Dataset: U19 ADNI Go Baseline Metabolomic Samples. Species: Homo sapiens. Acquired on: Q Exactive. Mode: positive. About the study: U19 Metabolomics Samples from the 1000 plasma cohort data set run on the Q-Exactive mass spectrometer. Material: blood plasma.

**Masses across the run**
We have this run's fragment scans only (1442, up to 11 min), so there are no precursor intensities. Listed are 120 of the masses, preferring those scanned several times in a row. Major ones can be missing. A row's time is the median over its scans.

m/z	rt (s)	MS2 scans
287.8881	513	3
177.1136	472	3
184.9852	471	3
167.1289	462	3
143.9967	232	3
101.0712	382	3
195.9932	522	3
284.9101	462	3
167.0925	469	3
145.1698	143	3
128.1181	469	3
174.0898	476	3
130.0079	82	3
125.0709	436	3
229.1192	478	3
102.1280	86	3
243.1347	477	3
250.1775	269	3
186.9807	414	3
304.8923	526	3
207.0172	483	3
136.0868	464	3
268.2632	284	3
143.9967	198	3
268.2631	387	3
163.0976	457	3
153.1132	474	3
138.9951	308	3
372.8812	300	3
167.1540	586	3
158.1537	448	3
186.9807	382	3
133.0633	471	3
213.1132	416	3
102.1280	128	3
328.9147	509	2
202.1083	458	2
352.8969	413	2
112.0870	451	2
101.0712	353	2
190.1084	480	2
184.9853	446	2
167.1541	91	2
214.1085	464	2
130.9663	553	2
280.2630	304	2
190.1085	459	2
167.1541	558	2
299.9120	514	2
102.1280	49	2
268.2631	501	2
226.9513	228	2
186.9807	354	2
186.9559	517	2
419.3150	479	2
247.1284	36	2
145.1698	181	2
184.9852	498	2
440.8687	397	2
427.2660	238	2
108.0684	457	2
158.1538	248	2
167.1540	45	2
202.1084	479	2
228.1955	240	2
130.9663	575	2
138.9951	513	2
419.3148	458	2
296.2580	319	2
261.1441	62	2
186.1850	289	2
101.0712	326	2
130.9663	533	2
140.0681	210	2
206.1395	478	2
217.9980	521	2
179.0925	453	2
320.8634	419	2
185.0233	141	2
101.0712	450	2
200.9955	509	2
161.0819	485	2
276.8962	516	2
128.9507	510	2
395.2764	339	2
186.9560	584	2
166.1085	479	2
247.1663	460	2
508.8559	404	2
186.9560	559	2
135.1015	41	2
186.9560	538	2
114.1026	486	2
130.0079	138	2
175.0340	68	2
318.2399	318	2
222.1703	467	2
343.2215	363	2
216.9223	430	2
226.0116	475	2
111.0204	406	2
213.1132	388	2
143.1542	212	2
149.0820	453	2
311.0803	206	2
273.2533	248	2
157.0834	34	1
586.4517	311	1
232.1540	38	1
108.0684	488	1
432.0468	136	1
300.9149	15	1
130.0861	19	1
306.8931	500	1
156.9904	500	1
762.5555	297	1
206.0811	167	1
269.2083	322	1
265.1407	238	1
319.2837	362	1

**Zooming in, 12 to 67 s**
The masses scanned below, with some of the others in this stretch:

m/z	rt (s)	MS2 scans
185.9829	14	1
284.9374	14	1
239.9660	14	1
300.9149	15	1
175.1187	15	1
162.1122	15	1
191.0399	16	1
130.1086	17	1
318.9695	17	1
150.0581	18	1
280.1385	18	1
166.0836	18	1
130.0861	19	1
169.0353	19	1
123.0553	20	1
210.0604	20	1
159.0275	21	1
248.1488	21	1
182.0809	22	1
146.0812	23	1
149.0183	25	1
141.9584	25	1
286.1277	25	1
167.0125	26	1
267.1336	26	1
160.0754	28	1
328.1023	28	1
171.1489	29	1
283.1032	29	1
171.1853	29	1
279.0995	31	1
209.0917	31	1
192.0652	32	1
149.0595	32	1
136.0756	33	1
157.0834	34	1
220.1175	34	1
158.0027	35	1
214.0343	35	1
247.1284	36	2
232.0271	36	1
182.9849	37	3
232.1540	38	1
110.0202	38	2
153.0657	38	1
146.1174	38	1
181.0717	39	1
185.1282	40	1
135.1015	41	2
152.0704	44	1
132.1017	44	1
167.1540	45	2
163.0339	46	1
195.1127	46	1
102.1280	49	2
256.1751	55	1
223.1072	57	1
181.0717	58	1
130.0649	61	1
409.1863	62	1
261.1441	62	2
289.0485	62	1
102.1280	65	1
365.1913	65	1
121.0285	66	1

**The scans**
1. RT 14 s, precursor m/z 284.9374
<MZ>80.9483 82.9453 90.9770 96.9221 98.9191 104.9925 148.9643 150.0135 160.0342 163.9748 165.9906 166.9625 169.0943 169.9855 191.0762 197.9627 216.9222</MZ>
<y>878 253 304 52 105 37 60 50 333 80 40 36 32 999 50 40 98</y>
Likely inorganic or metal-containing ion.

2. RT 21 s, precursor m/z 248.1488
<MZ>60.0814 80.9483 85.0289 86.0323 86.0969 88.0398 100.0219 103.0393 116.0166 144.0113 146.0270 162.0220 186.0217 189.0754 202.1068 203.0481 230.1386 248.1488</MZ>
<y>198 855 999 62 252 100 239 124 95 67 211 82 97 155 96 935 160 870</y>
Lipid: CAR 4:0;O (C11H21NO5, [M+H]+).
Annotated peaks:
  60.0814 C3H10N+
  85.0289 C4H5O2+
  86.0969 C5H12N+
  88.0398 C3H6NO2+
  103.0393 C4H7O3+
  189.0754 C8H13O5+ (C3H9N lost)
  202.1068 C9H16NO4+ (C2H6O lost)
  230.1386 C11H20NO4+ (H2O lost)
  248.1488 C11H22NO5+ (precursor)

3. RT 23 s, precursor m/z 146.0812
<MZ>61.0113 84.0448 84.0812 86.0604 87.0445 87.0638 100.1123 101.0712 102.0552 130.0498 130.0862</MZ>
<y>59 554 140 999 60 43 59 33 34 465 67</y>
[M+H]+ of C6H11NO3, probably 4-acetamidobutanoate, CC(=O)NCCCC(=O)O. Likely class: Carboxylic acids and derivatives.
Candidates for C6H11NO3 [M+H]+, with the chance of each:
  4-acetamidobutanoate, CC(=O)NCCCC(=O)O 83%
  none of these 17%
Annotated peaks:
  84.0448 C4H6NO+ (C2H6O2 lost)
  84.0812 C5H10N+ (CH2O3 lost)
  86.0604 C4H8NO+ (*CCNC(C)=O)
  87.0445 C4H7O2+ (*CCCC(=O)O)
  130.0498 C5H8NO3+ (CH4 lost)

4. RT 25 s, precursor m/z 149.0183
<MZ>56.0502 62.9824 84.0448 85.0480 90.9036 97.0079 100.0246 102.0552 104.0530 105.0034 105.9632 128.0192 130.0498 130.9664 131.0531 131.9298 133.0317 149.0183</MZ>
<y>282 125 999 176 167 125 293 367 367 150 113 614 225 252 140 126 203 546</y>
No formula scored well. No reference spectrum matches.

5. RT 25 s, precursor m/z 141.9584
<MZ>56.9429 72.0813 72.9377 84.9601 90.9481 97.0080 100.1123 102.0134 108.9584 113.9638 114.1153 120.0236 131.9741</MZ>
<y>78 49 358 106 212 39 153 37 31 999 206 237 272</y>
Likely inorganic or metal-containing ion.

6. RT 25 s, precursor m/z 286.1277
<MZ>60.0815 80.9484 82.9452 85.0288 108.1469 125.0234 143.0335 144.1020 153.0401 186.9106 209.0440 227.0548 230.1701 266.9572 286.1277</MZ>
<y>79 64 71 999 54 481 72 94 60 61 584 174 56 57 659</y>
Composition C13H20NO6+; not identified further.
Annotated peaks:
  60.0815 C3H10N+
  85.0288 C4H5O2+
  125.0234 C6H5O3+
  143.0335 C6H7O4+
  144.1020 C7H14NO2+
  153.0401 C4H9O6+
  209.0440 C10H9O5+
  227.0548 C10H11O6+ (C3H9N lost)
  286.1277 C13H20NO6+ (precursor)

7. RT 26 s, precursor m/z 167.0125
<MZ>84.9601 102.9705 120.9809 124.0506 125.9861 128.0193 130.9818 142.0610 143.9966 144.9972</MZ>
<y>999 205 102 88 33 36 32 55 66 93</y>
Likely inorganic or metal-containing ion.

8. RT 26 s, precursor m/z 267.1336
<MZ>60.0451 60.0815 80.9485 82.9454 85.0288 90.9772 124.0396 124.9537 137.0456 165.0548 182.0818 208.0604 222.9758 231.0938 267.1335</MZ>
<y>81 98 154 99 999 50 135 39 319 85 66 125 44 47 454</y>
Ion formula probably C13H19N2O4+.
Candidates for C13H18N2O4 [M+H]+, with the chance of each:
  C[N+](C)(C)CC(CC(=O)[O-])OC(=O)c1ccccn1 (in silico) 4%
  C[N+](C)(C)CC(CC(=O)[O-])OC(=O)c1cccnc1 (in silico) 4%
  C[N+](C)(C)CC(CC(=O)[O-])OC(=O)c1ccncc1 (in silico) 4%
  none of these 88%
Annotated peaks:
  60.0451 C2H6NO+
  60.0815 C3H10N+
  85.0288 C4H5O2+
  124.0396 C6H6NO2+
  165.0548 C9H9O3+
  182.0818 C9H12NO3+ (C4H7NO lost)
  208.0604 C10H10NO4+ (C3H9N lost)
  267.1335 C13H19N2O4+ (precursor)

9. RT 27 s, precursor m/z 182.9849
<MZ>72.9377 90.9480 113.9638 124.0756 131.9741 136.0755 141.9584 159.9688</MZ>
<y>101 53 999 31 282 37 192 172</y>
Likely inorganic or metal-containing ion.

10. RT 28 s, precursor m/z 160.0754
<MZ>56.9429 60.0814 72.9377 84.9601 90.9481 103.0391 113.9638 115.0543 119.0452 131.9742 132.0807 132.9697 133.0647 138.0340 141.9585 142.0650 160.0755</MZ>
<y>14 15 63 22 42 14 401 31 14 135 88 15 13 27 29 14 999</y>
Composition C10H10NO+; not identified further.

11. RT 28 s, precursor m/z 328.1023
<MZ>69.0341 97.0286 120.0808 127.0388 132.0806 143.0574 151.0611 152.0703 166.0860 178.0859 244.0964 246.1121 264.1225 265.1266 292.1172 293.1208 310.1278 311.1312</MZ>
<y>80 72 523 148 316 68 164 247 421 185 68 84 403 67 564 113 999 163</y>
Composition C14H18NO8+; not identified further.

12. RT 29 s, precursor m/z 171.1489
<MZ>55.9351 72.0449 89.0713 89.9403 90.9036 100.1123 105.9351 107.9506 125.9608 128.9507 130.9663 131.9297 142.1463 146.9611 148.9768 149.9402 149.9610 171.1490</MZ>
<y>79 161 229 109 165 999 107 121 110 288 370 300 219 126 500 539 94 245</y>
C9H19N2O+; most likely C9H18N2O as [M+H]+. No structure assigned. Much of the strong signal is not assigned to this ion.

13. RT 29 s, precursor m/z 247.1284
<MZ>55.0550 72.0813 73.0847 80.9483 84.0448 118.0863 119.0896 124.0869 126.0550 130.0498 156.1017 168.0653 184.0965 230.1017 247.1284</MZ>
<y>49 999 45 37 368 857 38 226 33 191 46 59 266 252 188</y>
[M+H]+ of C10H18N2O5; best candidate, uncertain: gamma-glutamylvaline, CC(C)C(NC(=O)CCC(N)C(=O)O)C(=O)O. Likely class: Carboxylic acids and derivatives.
Candidates for C10H18N2O5 [M+H]+, with the chance of each:
  gamma-glutamylvaline, CC(C)C(NC(=O)CCC(N)C(=O)O)C(=O)O 70%
  2-amino-5-[[(1S)-1-carboxybutyl]amino]-5-oxopentanoic acid, CCCC(NC(=O)CCC(N)C(=O)O)C(=O)O 4%
  none of these 26%
Annotated peaks:
  55.0550 C4H7+
  72.0813 C4H10N+
  84.0448 C4H6NO+
  118.0863 C5H12NO2+
  130.0498 C5H8NO3+
  156.1017 C8H14NO2+ (C2H5NO3 lost)
  168.0653 C8H10NO3+
  184.0965 C9H14NO3+ (CH5NO2 lost)
  230.1017 C10H16NO5+ (NH3 lost)
  247.1284 C10H19N2O5+ (precursor)

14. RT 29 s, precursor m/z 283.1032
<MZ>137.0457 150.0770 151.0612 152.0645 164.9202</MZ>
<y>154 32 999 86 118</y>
C11H15N4O5+; most likely C11H14N4O5 as [M+H]+. No structure assigned.
Candidates for C11H14N4O5 [M+H]+, with the chance of each:
  1-Methylinosine, Cn1cnc2c(ncn2C2OC(CO)C(O)C2O)c1=O 20%
  6-O-methylinosine, COc1ncnc2c1ncn2C1OC(CO)C(O)C1O 15%
  Cn1cnc(=O)c2ncn(C3OC(CO)C(O)C3O)c21 3%
  dehydrocoformycin, O=C1CNC=Nc2c1ncn2C1OC(CO)C(O)C1O 3%
  none of these 59%
Annotated peaks:
  137.0457 C5H5N4O+
  151.0612 C6H7N4O+

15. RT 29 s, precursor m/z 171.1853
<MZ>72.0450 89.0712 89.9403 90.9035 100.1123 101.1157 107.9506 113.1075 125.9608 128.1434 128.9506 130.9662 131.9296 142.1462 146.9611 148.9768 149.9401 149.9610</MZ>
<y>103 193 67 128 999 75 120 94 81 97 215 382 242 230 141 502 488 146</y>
C10H23N2+; most likely C10H22N2 as [M+H]+. No structure assigned. Much of the strong signal is not assigned to this ion.

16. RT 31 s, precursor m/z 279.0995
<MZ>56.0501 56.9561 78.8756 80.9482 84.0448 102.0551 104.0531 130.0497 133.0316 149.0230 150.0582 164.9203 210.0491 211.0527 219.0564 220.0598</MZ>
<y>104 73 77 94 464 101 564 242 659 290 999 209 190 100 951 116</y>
Formula C10H18N2O5S, ion [M+H]+. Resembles gamma-Glutamylmethionine (CSCCC(NC(=O)CCC(N)C(=O)O)C(=O)O) but not peak for peak; possibly an isomer.
Annotated peaks:
  56.0501 C3H6N+
  84.0448 C4H6NO+
  102.0551 C4H8NO2+
  104.0531 C4H10NS+
  130.0497 C5H8NO3+
  133.0316 C5H9O2S+
  150.0582 C5H12NO2S+

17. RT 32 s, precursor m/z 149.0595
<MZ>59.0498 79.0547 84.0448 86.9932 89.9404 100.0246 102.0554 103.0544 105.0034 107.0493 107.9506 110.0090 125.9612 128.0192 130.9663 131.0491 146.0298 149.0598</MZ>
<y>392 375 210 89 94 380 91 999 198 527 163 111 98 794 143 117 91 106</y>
C9H9O2+; most likely C9H8O2 as [M+H]+. No structure assigned.

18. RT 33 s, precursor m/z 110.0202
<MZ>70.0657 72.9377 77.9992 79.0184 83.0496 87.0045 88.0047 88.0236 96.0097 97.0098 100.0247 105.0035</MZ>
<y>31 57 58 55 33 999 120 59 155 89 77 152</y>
Likely inorganic or metal-containing ion.

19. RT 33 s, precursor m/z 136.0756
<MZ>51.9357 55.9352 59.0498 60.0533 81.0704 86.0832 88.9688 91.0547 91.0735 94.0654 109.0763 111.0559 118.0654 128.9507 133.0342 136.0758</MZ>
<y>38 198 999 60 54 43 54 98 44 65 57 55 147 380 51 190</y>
Ion formula probably C8H10NO+. A better scan would help confirm this.
Annotated peaks:
  59.0498 C3H7O+ (C5H3N lost)
  81.0704 C6H9+ (C2HNO lost)
  91.0547 C7H7+ (CH3NO lost)
  94.0654 C6H8N+ (C2H2O lost)
  118.0654 C8H8N+ (H2O lost)
  136.0758 C8H10NO+ (precursor)

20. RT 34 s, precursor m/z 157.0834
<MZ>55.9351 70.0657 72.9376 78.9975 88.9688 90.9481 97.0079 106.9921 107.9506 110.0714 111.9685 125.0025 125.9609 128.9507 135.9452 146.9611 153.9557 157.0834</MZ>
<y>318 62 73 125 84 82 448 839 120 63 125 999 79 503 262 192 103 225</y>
Composition C6H14NaO3+; not identified further. Another ion of the same compound would help confirm this. Much of the strong signal is not assigned to this ion.

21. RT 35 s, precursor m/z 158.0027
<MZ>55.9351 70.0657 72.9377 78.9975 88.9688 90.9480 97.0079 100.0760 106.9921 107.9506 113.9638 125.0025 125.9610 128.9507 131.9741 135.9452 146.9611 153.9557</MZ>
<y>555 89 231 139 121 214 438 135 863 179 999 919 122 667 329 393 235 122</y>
Likely inorganic or metal-containing ion. A better scan would help confirm this.

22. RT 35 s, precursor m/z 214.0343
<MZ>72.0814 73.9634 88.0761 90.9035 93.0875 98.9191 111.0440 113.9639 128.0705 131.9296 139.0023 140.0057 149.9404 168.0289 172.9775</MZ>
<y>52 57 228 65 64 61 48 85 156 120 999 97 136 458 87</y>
[M+H]+ of C8H7NO6; best candidate, uncertain: 5-((carboxymethyl)-carbamoyl)furan-2-carboxylic acid, O=C(O)CNC(=O)c1ccc(C(=O)O)o1.
Candidates for C8H7NO6 [M+H]+, with the chance of each:
  5-((carboxymethyl)-carbamoyl)furan-2-carboxylic acid, O=C(O)CNC(=O)c1ccc(C(=O)O)o1 65%
  none of these 35%
Annotated peaks:
  111.0440 C6H7O2+
  168.0289 C7H6NO4+ (CH2O2 lost)

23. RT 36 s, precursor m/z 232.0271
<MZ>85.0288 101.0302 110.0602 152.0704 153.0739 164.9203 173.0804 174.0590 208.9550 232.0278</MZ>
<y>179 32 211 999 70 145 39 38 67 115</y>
[M+H]+ of C8H9NO5S, probably Paracetamol sulfate, CC(=O)Nc1ccc(OS(=O)(=O)O)cc1.
Candidates for C8H9NO5S [M+H]+, with the chance of each:
  Paracetamol sulfate, CC(=O)Nc1ccc(OS(=O)(=O)O)cc1 88%
  none of these 12%
Annotated peaks:
  85.0288 C4H5O2+
  110.0602 C6H8NO+
  152.0704 C8H10NO2+ (*Oc1ccc(NC(C)=O)cc1)
  232.0278 C8H10NO5S+ (precursor)

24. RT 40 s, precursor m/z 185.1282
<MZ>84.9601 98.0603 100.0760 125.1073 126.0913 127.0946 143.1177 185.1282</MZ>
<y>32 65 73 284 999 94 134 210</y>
Composition C9H17N2O2+; not identified further.
Annotated peaks:
  98.0603 C5H8NO+ (C4H9NO lost)
  100.0760 C5H10NO+ (C4H7NO lost)
  125.1073 C7H13N2+ (C2H4O2 lost)
  126.0913 C7H12NO+ (C2H5NO lost)
  143.1177 C7H15N2O+ (C2H2O lost)
  185.1282 C9H17N2O2+ (precursor)

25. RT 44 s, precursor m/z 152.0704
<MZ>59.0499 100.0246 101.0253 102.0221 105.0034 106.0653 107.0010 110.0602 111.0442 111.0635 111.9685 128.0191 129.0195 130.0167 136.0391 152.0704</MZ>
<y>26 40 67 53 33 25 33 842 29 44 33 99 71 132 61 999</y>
Composition C8H10NO2+; not identified further. Possibly formed in the source.
Annotated peaks:
  110.0602 C6H8NO+ (C2H2O lost)
  136.0391 C7H6NO2+ (CH4 lost)
  152.0704 C8H10NO2+ (precursor)

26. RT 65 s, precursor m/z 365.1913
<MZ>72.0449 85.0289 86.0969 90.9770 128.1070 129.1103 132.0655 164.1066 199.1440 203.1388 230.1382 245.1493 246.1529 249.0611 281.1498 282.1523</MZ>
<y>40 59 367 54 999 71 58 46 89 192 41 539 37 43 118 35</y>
C15H29N2O8+; most likely C15H28N2O8 as [M+H]+. No structure assigned.
Annotated peaks:
  85.0289 C4H5O2+
  86.0969 C5H12N+
  128.1070 C7H14NO+
  132.0655 C5H10NO3+
  164.1066 C10H14NO+
  199.1440 C10H19N2O2+
  203.1388 C9H19N2O3+
  230.1382 C11H20NO4+
  245.1493 C11H21N2O4+
  249.0611 C9H13O8+
  281.1498 C14H21N2O4+

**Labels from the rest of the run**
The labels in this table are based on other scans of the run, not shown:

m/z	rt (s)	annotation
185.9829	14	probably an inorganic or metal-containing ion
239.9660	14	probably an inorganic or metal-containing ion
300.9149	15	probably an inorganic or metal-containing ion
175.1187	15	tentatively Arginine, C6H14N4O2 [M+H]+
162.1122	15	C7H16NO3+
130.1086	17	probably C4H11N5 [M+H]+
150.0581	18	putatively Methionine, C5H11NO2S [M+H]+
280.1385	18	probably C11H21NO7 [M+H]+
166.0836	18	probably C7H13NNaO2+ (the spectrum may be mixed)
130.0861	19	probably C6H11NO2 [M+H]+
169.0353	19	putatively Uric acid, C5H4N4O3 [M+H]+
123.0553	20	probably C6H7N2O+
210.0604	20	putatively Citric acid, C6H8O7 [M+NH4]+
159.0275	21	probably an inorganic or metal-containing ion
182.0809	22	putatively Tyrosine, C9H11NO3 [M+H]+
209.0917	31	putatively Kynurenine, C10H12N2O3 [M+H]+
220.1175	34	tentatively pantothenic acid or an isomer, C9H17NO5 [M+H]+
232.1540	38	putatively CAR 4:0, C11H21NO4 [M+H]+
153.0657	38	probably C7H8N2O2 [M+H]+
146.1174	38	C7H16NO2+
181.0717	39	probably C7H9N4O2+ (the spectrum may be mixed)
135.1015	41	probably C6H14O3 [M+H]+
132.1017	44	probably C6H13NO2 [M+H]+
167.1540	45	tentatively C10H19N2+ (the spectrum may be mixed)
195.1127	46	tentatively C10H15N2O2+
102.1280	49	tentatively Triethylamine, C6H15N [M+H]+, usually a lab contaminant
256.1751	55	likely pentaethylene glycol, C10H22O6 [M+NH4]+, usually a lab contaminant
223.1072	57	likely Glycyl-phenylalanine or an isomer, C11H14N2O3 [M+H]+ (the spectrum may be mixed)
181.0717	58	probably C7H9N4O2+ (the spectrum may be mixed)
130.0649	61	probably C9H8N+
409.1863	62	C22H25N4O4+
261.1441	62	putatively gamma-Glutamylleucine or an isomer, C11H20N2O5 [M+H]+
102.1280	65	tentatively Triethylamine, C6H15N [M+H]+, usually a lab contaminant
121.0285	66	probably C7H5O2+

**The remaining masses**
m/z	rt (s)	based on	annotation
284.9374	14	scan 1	probably an inorganic or metal-containing ion
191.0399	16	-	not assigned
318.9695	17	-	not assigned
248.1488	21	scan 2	CAR 4:0;O, C11H21NO5 [M+H]+
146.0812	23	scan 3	likely 4-acetamidobutanoate, C6H11NO3 [M+H]+
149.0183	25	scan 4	not assigned
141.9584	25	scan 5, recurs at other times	probably an inorganic or metal-containing ion (perhaps background, or a peak's tail)
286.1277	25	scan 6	C13H20NO6+
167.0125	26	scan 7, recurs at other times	probably an inorganic or metal-containing ion (perhaps background, or a peak's tail)
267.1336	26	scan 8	tentatively C13H19N2O4+
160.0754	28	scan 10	probably C10H10NO+
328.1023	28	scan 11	probably C14H18NO8+
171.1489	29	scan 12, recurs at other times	probably C9H18N2O [M+H]+ (the spectrum may be mixed) (perhaps background, or a peak's tail)
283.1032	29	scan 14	probably C11H14N4O5 [M+H]+
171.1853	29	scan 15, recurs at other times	probably C10H22N2 [M+H]+ (the spectrum may be mixed) (perhaps background, or a peak's tail)
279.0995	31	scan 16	tentatively gamma-Glutamylmethionine or an isomer, C10H18N2O5S [M+H]+
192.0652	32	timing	probably [M+H-NH3]+ of the molecule that gives 209.0917 (putatively Kynurenine)
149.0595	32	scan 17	probably C9H8O2 [M+H]+
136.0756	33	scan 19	tentatively C8H10NO+
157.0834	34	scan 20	probably C6H14NaO3+ (the spectrum may be mixed)
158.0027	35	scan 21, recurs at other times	probably an inorganic or metal-containing ion (perhaps background, or a peak's tail)
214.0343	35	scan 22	tentatively 5-((carboxymethyl)-carbamoyl)furan-2-carboxylic acid, C8H7NO6 [M+H]+
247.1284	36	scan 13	tentatively gamma-glutamylvaline, C10H18N2O5 [M+H]+
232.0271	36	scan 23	likely Paracetamol sulfate, C8H9NO5S [M+H]+
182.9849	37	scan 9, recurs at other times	probably an inorganic or metal-containing ion (perhaps background, or a peak's tail)
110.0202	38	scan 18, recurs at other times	probably an inorganic or metal-containing ion (perhaps background, or a peak's tail)
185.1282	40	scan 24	C9H17N2O2+
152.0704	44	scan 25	C8H10NO2+
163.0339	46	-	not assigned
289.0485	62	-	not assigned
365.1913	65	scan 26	probably C15H28N2O8 [M+H]+

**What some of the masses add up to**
- At 31 s, 2 masses probably come from one molecule, putatively Kynurenine (C10H12N2O3): 209.0917 [M+H]+ and 192.0652 [M+H-NH3]+.